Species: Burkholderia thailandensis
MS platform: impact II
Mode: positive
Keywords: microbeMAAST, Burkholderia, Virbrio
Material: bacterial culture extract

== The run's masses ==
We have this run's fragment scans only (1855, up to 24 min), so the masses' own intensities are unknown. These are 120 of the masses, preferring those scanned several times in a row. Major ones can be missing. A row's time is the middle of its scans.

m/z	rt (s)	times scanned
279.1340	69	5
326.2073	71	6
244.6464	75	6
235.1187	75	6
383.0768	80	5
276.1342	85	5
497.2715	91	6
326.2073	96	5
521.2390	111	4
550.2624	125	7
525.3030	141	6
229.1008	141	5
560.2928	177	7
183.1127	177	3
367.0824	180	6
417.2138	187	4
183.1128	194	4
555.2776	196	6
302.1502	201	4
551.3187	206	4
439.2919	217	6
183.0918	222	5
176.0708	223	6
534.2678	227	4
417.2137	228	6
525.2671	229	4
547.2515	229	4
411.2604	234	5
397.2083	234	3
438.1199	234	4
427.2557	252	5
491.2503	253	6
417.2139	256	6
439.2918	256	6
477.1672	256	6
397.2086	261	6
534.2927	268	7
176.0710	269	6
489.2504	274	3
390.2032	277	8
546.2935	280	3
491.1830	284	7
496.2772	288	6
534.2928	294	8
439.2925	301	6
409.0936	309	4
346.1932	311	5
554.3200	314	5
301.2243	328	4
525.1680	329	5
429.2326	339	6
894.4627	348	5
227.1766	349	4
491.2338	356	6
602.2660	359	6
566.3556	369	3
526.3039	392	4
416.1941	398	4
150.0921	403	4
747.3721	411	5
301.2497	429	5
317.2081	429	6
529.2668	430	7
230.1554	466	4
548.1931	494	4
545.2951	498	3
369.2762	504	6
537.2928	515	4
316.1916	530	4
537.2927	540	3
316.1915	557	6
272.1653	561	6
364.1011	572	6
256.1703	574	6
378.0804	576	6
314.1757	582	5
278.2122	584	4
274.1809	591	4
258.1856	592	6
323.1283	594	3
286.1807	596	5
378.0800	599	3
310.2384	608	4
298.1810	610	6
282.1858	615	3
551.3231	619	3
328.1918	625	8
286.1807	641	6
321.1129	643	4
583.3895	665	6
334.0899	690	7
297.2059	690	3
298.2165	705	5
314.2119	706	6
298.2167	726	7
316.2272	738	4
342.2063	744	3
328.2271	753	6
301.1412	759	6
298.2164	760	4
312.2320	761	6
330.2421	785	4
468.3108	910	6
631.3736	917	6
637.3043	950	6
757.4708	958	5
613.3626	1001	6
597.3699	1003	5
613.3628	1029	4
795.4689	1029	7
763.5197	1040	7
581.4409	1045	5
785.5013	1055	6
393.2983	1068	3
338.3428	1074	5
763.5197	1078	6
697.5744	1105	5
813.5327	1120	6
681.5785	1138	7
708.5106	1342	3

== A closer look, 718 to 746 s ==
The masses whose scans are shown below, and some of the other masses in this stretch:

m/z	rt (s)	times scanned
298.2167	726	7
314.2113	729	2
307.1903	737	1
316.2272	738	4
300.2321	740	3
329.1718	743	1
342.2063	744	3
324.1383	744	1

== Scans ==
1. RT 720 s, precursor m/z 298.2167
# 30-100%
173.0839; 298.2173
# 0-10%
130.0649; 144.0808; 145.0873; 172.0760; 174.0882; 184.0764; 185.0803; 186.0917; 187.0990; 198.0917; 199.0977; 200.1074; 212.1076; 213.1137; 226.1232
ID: Likely formula C20H27NO ([M+H]+, ion C20H28NO+). Confidence 0.97.
Ranked candidates for C20H27NO [M+H]+:
  2-dec-2-enyl-3-methyl-1H-quinolin-4-one, CCCCCCCC=CCc1[nH]c2ccccc2c(=O)c1C (in silico) 8%
  3-ethyl-2-non-2-enyl-1H-quinolin-4-one, CCCCCCC=CCc1[nH]c2ccccc2c(=O)c1CC 7%
  1,3-dimethyl-2-[(E)-non-2-enyl]quinolin-4-one, CCCCCCC=CCc1c(C)c(=O)c2ccccc2n1C 4%
  not listed 81%
Assigned peaks:
  298.2173: C20H28NO+ precursor
  212.1076: C14H14NO+
  200.1074: C13H14NO+
  198.0917: C13H12NO+
  187.0990: C12H13NO+•
  186.0917: C12H12NO+
  184.0764: C12H10NO+
  173.0839: C11H11NO+•
  172.0760: C11H10NO+
  144.0808: C10H10N+

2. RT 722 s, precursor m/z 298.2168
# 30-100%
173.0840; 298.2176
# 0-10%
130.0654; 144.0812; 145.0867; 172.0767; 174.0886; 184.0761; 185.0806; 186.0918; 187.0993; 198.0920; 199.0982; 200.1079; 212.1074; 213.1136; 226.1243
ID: Likely formula C20H27NO ([M+H]+, ion C20H28NO+). Confidence 0.97. Class: Quinolines and derivatives.
Ranked candidates for C20H27NO [M+H]+:
  2-dec-2-enyl-3-methyl-1H-quinolin-4-one, CCCCCCCC=CCc1[nH]c2ccccc2c(=O)c1C (in silico) 8%
  3-ethyl-2-non-2-enyl-1H-quinolin-4-one, CCCCCCC=CCc1[nH]c2ccccc2c(=O)c1CC 7%
  1,3-dimethyl-2-[(E)-non-2-enyl]quinolin-4-one, CCCCCCC=CCc1c(C)c(=O)c2ccccc2n1C 4%
  not listed 81%
Assigned peaks:
  298.2176: C20H28NO+ precursor
  212.1074: C14H14NO+
  200.1079: C13H14NO+
  198.0920: C13H12NO+
  187.0993: C12H13NO+•
  186.0918: C12H12NO+
  184.0761: C12H10NO+
  173.0840: C11H11NO+•
  172.0767: C11H10NO+
  144.0812: C10H10N+

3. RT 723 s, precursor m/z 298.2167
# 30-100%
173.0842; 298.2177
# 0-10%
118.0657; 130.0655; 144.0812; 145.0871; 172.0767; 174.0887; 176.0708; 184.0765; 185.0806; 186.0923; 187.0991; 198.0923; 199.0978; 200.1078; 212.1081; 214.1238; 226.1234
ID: Likely formula C20H27NO ([M+H]+, ion C20H28NO+). Confidence 0.97.
Ranked candidates for C20H27NO [M+H]+:
  2-dec-2-enyl-3-methyl-1H-quinolin-4-one, CCCCCCCC=CCc1[nH]c2ccccc2c(=O)c1C (in silico) 8%
  3-ethyl-2-non-2-enyl-1H-quinolin-4-one, CCCCCCC=CCc1[nH]c2ccccc2c(=O)c1CC 7%
  1,3-dimethyl-2-[(E)-non-2-enyl]quinolin-4-one, CCCCCCC=CCc1c(C)c(=O)c2ccccc2n1C 4%
  not listed 81%
Assigned peaks:
  298.2177: C20H28NO+ precursor
  212.1081: C14H14NO+
  200.1078: C13H14NO+
  198.0923: C13H12NO+
  187.0991: C12H13NO+•
  186.0923: C12H12NO+
  184.0765: C12H10NO+
  173.0842: C11H11NO+•
  172.0767: C11H10NO+
  144.0812: C10H10N+

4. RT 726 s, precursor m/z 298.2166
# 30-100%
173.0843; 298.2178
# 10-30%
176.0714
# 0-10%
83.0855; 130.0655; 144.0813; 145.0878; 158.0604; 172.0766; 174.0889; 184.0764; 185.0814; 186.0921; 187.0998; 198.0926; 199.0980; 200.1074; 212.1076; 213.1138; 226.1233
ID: Likely formula C20H27NO ([M+H]+, ion C20H28NO+). Confidence 0.95.
Ranked candidates for C20H27NO [M+H]+:
  2-dec-2-enyl-3-methyl-1H-quinolin-4-one, CCCCCCCC=CCc1[nH]c2ccccc2c(=O)c1C (in silico) 8%
  3-ethyl-2-non-2-enyl-1H-quinolin-4-one, CCCCCCC=CCc1[nH]c2ccccc2c(=O)c1CC 7%
  1,3-dimethyl-2-[(E)-non-2-enyl]quinolin-4-one, CCCCCCC=CCc1c(C)c(=O)c2ccccc2n1C 4%
  not listed 81%
Assigned peaks:
  298.2178: C20H28NO+ precursor
  212.1076: C14H14NO+
  200.1074: C13H14NO+
  198.0926: C13H12NO+
  186.0921: C12H12NO+
  184.0764: C12H10NO+
  173.0843: C11H11NO+•
  172.0766: C11H10NO+
  158.0604: C10H8NO+
  144.0813: C10H10N+
  130.0655: C9H8N+

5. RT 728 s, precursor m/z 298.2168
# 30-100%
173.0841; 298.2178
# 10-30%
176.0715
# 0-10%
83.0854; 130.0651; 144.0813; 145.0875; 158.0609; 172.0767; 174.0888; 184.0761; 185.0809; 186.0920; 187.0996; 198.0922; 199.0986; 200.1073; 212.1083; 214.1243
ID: Likely formula C20H27NO ([M+H]+, ion C20H28NO+). Confidence 0.96.
Ranked candidates for C20H27NO [M+H]+:
  2-dec-2-enyl-3-methyl-1H-quinolin-4-one, CCCCCCCC=CCc1[nH]c2ccccc2c(=O)c1C (in silico) 8%
  3-ethyl-2-non-2-enyl-1H-quinolin-4-one, CCCCCCC=CCc1[nH]c2ccccc2c(=O)c1CC 7%
  1,3-dimethyl-2-[(E)-non-2-enyl]quinolin-4-one, CCCCCCC=CCc1c(C)c(=O)c2ccccc2n1C 4%
  not listed 81%
Assigned peaks:
  298.2178: C20H28NO+ precursor
  212.1083: C14H14NO+
  200.1073: C13H14NO+
  198.0922: C13H12NO+
  186.0920: C12H12NO+
  184.0761: C12H10NO+
  173.0841: C11H11NO+•
  172.0767: C11H10NO+
  144.0813: C10H10N+
  130.0651: C9H8N+

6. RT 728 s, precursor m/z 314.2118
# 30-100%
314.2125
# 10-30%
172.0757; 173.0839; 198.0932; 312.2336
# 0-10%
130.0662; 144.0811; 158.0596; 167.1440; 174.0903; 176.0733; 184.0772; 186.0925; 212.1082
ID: Likely formula C20H27NO2 ([M+H]+, ion C20H28NO2+). Confidence 0.96.
Ranked candidates for C20H27NO2 [M+H]+:
  1-methoxy-3-methyl-2-[(E)-non-2-enyl]quinolin-4-one, CCCCCCC=CCc1c(C)c(=O)c2ccccc2n1OC 10%
  2-((Z)-undec-4'-enyl)-4-hydroxyquinoline N-oxide, CCCCCCC=CCCCc1cc(O)c2ccccc2[n+]1[O-] 4%
  CCCCCCCC=CCc1c(C)c(O)c2ccccc2[n+]1[O-] (in silico) 3%
  not listed 83%
Assigned peaks:
  314.2125: C20H28NO2+ precursor
  212.1082: C14H14NO+
  186.0925: C12H12NO+
  184.0772: C12H10NO+
  174.0903: C11H12NO+
  173.0839: C11H11NO+•
  172.0757: C11H10NO+
  167.1440: C11H19O+
  158.0596: C10H8NO+
  144.0811: C10H10N+
  130.0662: C9H8N+

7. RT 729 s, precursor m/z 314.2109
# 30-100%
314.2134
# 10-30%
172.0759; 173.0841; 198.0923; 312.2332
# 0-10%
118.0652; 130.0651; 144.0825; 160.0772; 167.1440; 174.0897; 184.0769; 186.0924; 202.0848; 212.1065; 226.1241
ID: Likely formula C20H27NO2 ([M+H]+, ion C20H28NO2+). Confidence 0.94.
Ranked candidates for C20H27NO2 [M+H]+:
  1-methoxy-3-methyl-2-[(E)-non-2-enyl]quinolin-4-one, CCCCCCC=CCc1c(C)c(=O)c2ccccc2n1OC 10%
  2-((Z)-undec-4'-enyl)-4-hydroxyquinoline N-oxide, CCCCCCC=CCCCc1cc(O)c2ccccc2[n+]1[O-] 4%
  CCCCCCCC=CCc1c(C)c(O)c2ccccc2[n+]1[O-] (in silico) 3%
  not listed 83%
Assigned peaks:
  314.2134: C20H28NO2+ precursor
  226.1241: C15H16NO+
  212.1065: C14H14NO+
  198.0923: C13H12NO+
  186.0924: C12H12NO+
  184.0769: C12H10NO+
  173.0841: C11H11NO+•
  172.0759: C11H10NO+
  167.1440: C11H19O+
  130.0651: C9H8N+
  118.0652: C8H8N+

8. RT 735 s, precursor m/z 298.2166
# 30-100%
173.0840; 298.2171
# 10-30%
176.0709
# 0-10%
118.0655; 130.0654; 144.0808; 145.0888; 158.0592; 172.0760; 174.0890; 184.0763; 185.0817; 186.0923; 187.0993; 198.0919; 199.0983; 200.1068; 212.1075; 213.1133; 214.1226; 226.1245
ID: Likely formula C20H27NO ([M+H]+, ion C20H28NO+). Confidence 0.97.
Ranked candidates for C20H27NO [M+H]+:
  2-dec-2-enyl-3-methyl-1H-quinolin-4-one, CCCCCCCC=CCc1[nH]c2ccccc2c(=O)c1C (in silico) 8%
  3-ethyl-2-non-2-enyl-1H-quinolin-4-one, CCCCCCC=CCc1[nH]c2ccccc2c(=O)c1CC 7%
  1,3-dimethyl-2-[(E)-non-2-enyl]quinolin-4-one, CCCCCCC=CCc1c(C)c(=O)c2ccccc2n1C 4%
  not listed 81%
Assigned peaks:
  298.2171: C20H28NO+ precursor
  212.1075: C14H14NO+
  200.1068: C13H14NO+
  198.0919: C13H12NO+
  186.0923: C12H12NO+
  184.0763: C12H10NO+
  173.0840: C11H11NO+•
  172.0760: C11H10NO+
  144.0808: C10H10N+
  130.0654: C9H8N+

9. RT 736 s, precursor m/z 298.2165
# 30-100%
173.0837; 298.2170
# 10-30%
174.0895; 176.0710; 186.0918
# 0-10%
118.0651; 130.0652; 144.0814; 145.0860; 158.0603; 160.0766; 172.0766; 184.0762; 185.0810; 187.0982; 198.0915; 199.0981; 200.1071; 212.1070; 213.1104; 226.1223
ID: Likely formula C20H27NO ([M+H]+, ion C20H28NO+). Confidence 0.96.
Ranked candidates for C20H27NO [M+H]+:
  2-dec-2-enyl-3-methyl-1H-quinolin-4-one, CCCCCCCC=CCc1[nH]c2ccccc2c(=O)c1C (in silico) 8%
  3-ethyl-2-non-2-enyl-1H-quinolin-4-one, CCCCCCC=CCc1[nH]c2ccccc2c(=O)c1CC 7%
  1,3-dimethyl-2-[(E)-non-2-enyl]quinolin-4-one, CCCCCCC=CCc1c(C)c(=O)c2ccccc2n1C 4%
  not listed 81%
Assigned peaks:
  298.2170: C20H28NO+ precursor
  212.1070: C14H14NO+
  200.1071: C13H14NO+
  198.0915: C13H12NO+
  186.0918: C12H12NO+
  184.0762: C12H10NO+
  173.0837: C11H11NO+•
  172.0766: C11H10NO+
  158.0603: C10H8NO+
  144.0814: C10H10N+
  130.0652: C9H8N+

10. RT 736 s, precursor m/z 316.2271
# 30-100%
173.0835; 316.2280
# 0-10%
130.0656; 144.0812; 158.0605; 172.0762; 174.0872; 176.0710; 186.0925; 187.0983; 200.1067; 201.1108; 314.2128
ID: Likely formula C20H29NO2 ([M+H]+, ion C20H30NO2+). Confidence 0.99. Class: Quinolines and derivatives.
Ranked candidates for C20H29NO2 [M+H]+:
  2-decyl-1-hydroxy-3-methylquinolin-4-one, CCCCCCCCCCc1c(C)c(=O)c2ccccc2n1O 25%
  3-decyl-1-hydroxy-2-methylquinolin-4-one, CCCCCCCCCCc1c(C)n(O)c2ccccc2c1=O 7%
  1-methoxy-3-methyl-2-nonylquinolin-4-one, CCCCCCCCCc1c(C)c(=O)c2ccccc2n1OC 6%
  not listed 62%
Assigned peaks:
  316.2280: C20H30NO2+ precursor
  200.1067: C13H14NO+
  186.0925: C12H12NO+
  176.0710: C10H10NO2+
  173.0835: C11H11NO+•
  172.0762: C11H10NO+
  158.0605: C10H8NO+
  144.0812: C10H10N+
  130.0656: C9H8N+

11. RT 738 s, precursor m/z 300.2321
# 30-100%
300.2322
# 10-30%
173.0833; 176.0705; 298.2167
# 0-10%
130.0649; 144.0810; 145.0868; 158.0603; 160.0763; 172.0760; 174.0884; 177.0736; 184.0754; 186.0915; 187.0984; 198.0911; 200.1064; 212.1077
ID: Likely formula C20H29NO ([M+H]+, ion C20H30NO+). Confidence 0.99.
Ranked candidates for C20H29NO [M+H]+:
  2-decyl-3-methyl-1H-quinolin-4-one, CCCCCCCCCCc1[nH]c2ccccc2c(=O)c1C (in silico) 19%
  2-Undecyl-4(1H)-quinolinone, CCCCCCCCCCCc1cc(=O)c2ccccc2[nH]1 4%
  CCCCCCCCCCc1cc(OC)c2ccccc2n1 4%
  2-(6,7-dimethyloctyl)-3-methyl-1H-quinolin-4-one, Cc1c(CCCCCC(C)C(C)C)[nH]c2ccccc2c1=O 4%
  1-methyl-2-n-decylquinolin-4(1h)-one, CCCCCCCCCCc1cc(=O)c2ccccc2n1C 3%
  not listed 66%
Assigned peaks:
  300.2322: C20H30NO+ precursor
  200.1064: C13H14NO+
  186.0915: C12H12NO+
  173.0833: C11H11NO+•
  172.0760: C11H10NO+
  144.0810: C10H10N+
  130.0649: C9H8N+

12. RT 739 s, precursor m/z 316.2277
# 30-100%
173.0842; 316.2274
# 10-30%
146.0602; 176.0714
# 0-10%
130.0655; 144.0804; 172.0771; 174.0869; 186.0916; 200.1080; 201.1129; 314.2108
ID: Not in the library, but it fragments like a known compound (CCCCCCCCCc1c(C)c(O)c2ccccc2[n+]1[O-]) offset by +14.0157 = +CH2. Likely C20H29NO2, observed as [M+H]+. Likely change: one more CH2 (methylated form or homolog). The formula is firmer than the structure.
Assigned peaks:
  316.2274: C20H30NO2+ precursor
  200.1080: C13H14NO+
  186.0916: C12H12NO+
  176.0714: C10H10NO2+
  173.0842: C11H11NO+•
  172.0771: C11H10NO+
  144.0804: C10H10N+
  130.0655: C9H8N+

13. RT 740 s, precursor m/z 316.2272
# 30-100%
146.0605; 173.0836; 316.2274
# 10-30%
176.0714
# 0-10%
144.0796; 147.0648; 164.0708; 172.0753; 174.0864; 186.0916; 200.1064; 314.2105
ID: Likely formula C20H29NO2 ([M+H]+, ion C20H30NO2+). Confidence 0.92. Class: Quinolines and derivatives.
Ranked candidates for C20H29NO2 [M+H]+:
  1-oxido-2-undecyl-1H-quinolin-1-ium-4-one, CCCCCCCCCCCC1=CC(=O)c2ccccc2[NH+]1[O-] 20%
  2-decyl-1-hydroxy-3-methylquinolin-4-one, CCCCCCCCCCc1c(C)c(=O)c2ccccc2n1O 10%
  3-decyl-1-hydroxy-2-methylquinolin-4-one, CCCCCCCCCCc1c(C)n(O)c2ccccc2c1=O 4%
  1-methoxy-3-methyl-2-nonylquinolin-4-one, CCCCCCCCCc1c(C)c(=O)c2ccccc2n1OC 3%
  not listed 63%
Assigned peaks:
  316.2274: C20H30NO2+ precursor
  200.1064: C13H14NO+
  186.0916: C12H12NO+
  176.0714: C10H10NO2+
  173.0836: C11H11NO+•
  172.0753: C11H10NO+
  164.0708: C9H10NO2+
  146.0605: C9H8NO+

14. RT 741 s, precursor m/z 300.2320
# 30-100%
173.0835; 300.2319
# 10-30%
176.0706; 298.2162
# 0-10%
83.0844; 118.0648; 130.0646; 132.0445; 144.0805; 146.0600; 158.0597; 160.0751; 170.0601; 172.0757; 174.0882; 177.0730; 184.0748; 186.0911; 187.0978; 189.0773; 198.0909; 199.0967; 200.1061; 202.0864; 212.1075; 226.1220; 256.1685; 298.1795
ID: Likely formula C20H29NO ([M+H]+, ion C20H30NO+). Confidence 0.99.
Ranked candidates for C20H29NO [M+H]+:
  2-decyl-3-methyl-1H-quinolin-4-one, CCCCCCCCCCc1[nH]c2ccccc2c(=O)c1C (in silico) 19%
  2-Undecyl-4(1H)-quinolinone, CCCCCCCCCCCc1cc(=O)c2ccccc2[nH]1 4%
  CCCCCCCCCCc1cc(OC)c2ccccc2n1 4%
  2-(6,7-dimethyloctyl)-3-methyl-1H-quinolin-4-one, Cc1c(CCCCCC(C)C(C)C)[nH]c2ccccc2c1=O 4%
  1-methyl-2-n-decylquinolin-4(1h)-one, CCCCCCCCCCc1cc(=O)c2ccccc2n1C 3%
  not listed 66%
Assigned peaks:
  300.2319: C20H30NO+ precursor
  200.1061: C13H14NO+
  186.0911: C12H12NO+
  173.0835: C11H11NO+•
  172.0757: C11H10NO+
  158.0597: C10H8NO+
  144.0805: C10H10N+
  130.0646: C9H8N+

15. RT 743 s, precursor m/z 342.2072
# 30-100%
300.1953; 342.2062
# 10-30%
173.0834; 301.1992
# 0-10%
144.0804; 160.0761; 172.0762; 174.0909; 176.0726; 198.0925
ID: Ion formula C21H28NO3+; adduct and structure open. Confidence 0.94.
Assigned peaks:
  342.2062: C21H28NO3+ precursor
  300.1953: C19H26NO2+
  198.0925: C13H12NO+
  174.0909: C11H12NO+
  173.0834: C11H11NO+•
  172.0762: C11H10NO+

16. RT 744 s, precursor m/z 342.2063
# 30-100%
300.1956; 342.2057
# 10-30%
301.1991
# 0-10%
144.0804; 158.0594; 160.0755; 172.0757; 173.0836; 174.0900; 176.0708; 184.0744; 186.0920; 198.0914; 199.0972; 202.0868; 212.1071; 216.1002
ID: Ion formula C21H28NO3+; adduct and structure open. Confidence 0.94. Class: Quinolines and derivatives.
Assigned peaks:
  342.2057: C21H28NO3+ precursor
  300.1956: C19H26NO2+
  198.0914: C13H12NO+
  176.0708: C10H10NO2+
  172.0757: C11H10NO+
  160.0755: C10H10NO+

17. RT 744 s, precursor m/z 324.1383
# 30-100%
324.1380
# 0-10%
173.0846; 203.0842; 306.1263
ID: Best ion formula, uncertain: C23H18NO+. Confidence 0.64.
Assigned peaks:
  324.1380: C23H18NO+ precursor
  306.1263: C23H16N+
  173.0846: C11H11NO+•

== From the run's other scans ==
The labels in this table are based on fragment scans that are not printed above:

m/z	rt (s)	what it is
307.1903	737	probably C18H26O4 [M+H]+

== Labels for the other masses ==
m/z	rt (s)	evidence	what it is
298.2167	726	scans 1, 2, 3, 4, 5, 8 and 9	probably C20H27NO [M+H]+
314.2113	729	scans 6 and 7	probably C20H27NO2 [M+H]+
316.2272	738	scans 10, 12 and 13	probably C20H29NO2 [M+H]+
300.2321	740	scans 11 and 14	probably C20H29NO [M+H]+
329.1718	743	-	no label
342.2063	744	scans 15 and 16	C21H28NO3+
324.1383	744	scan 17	tentatively C23H18NO+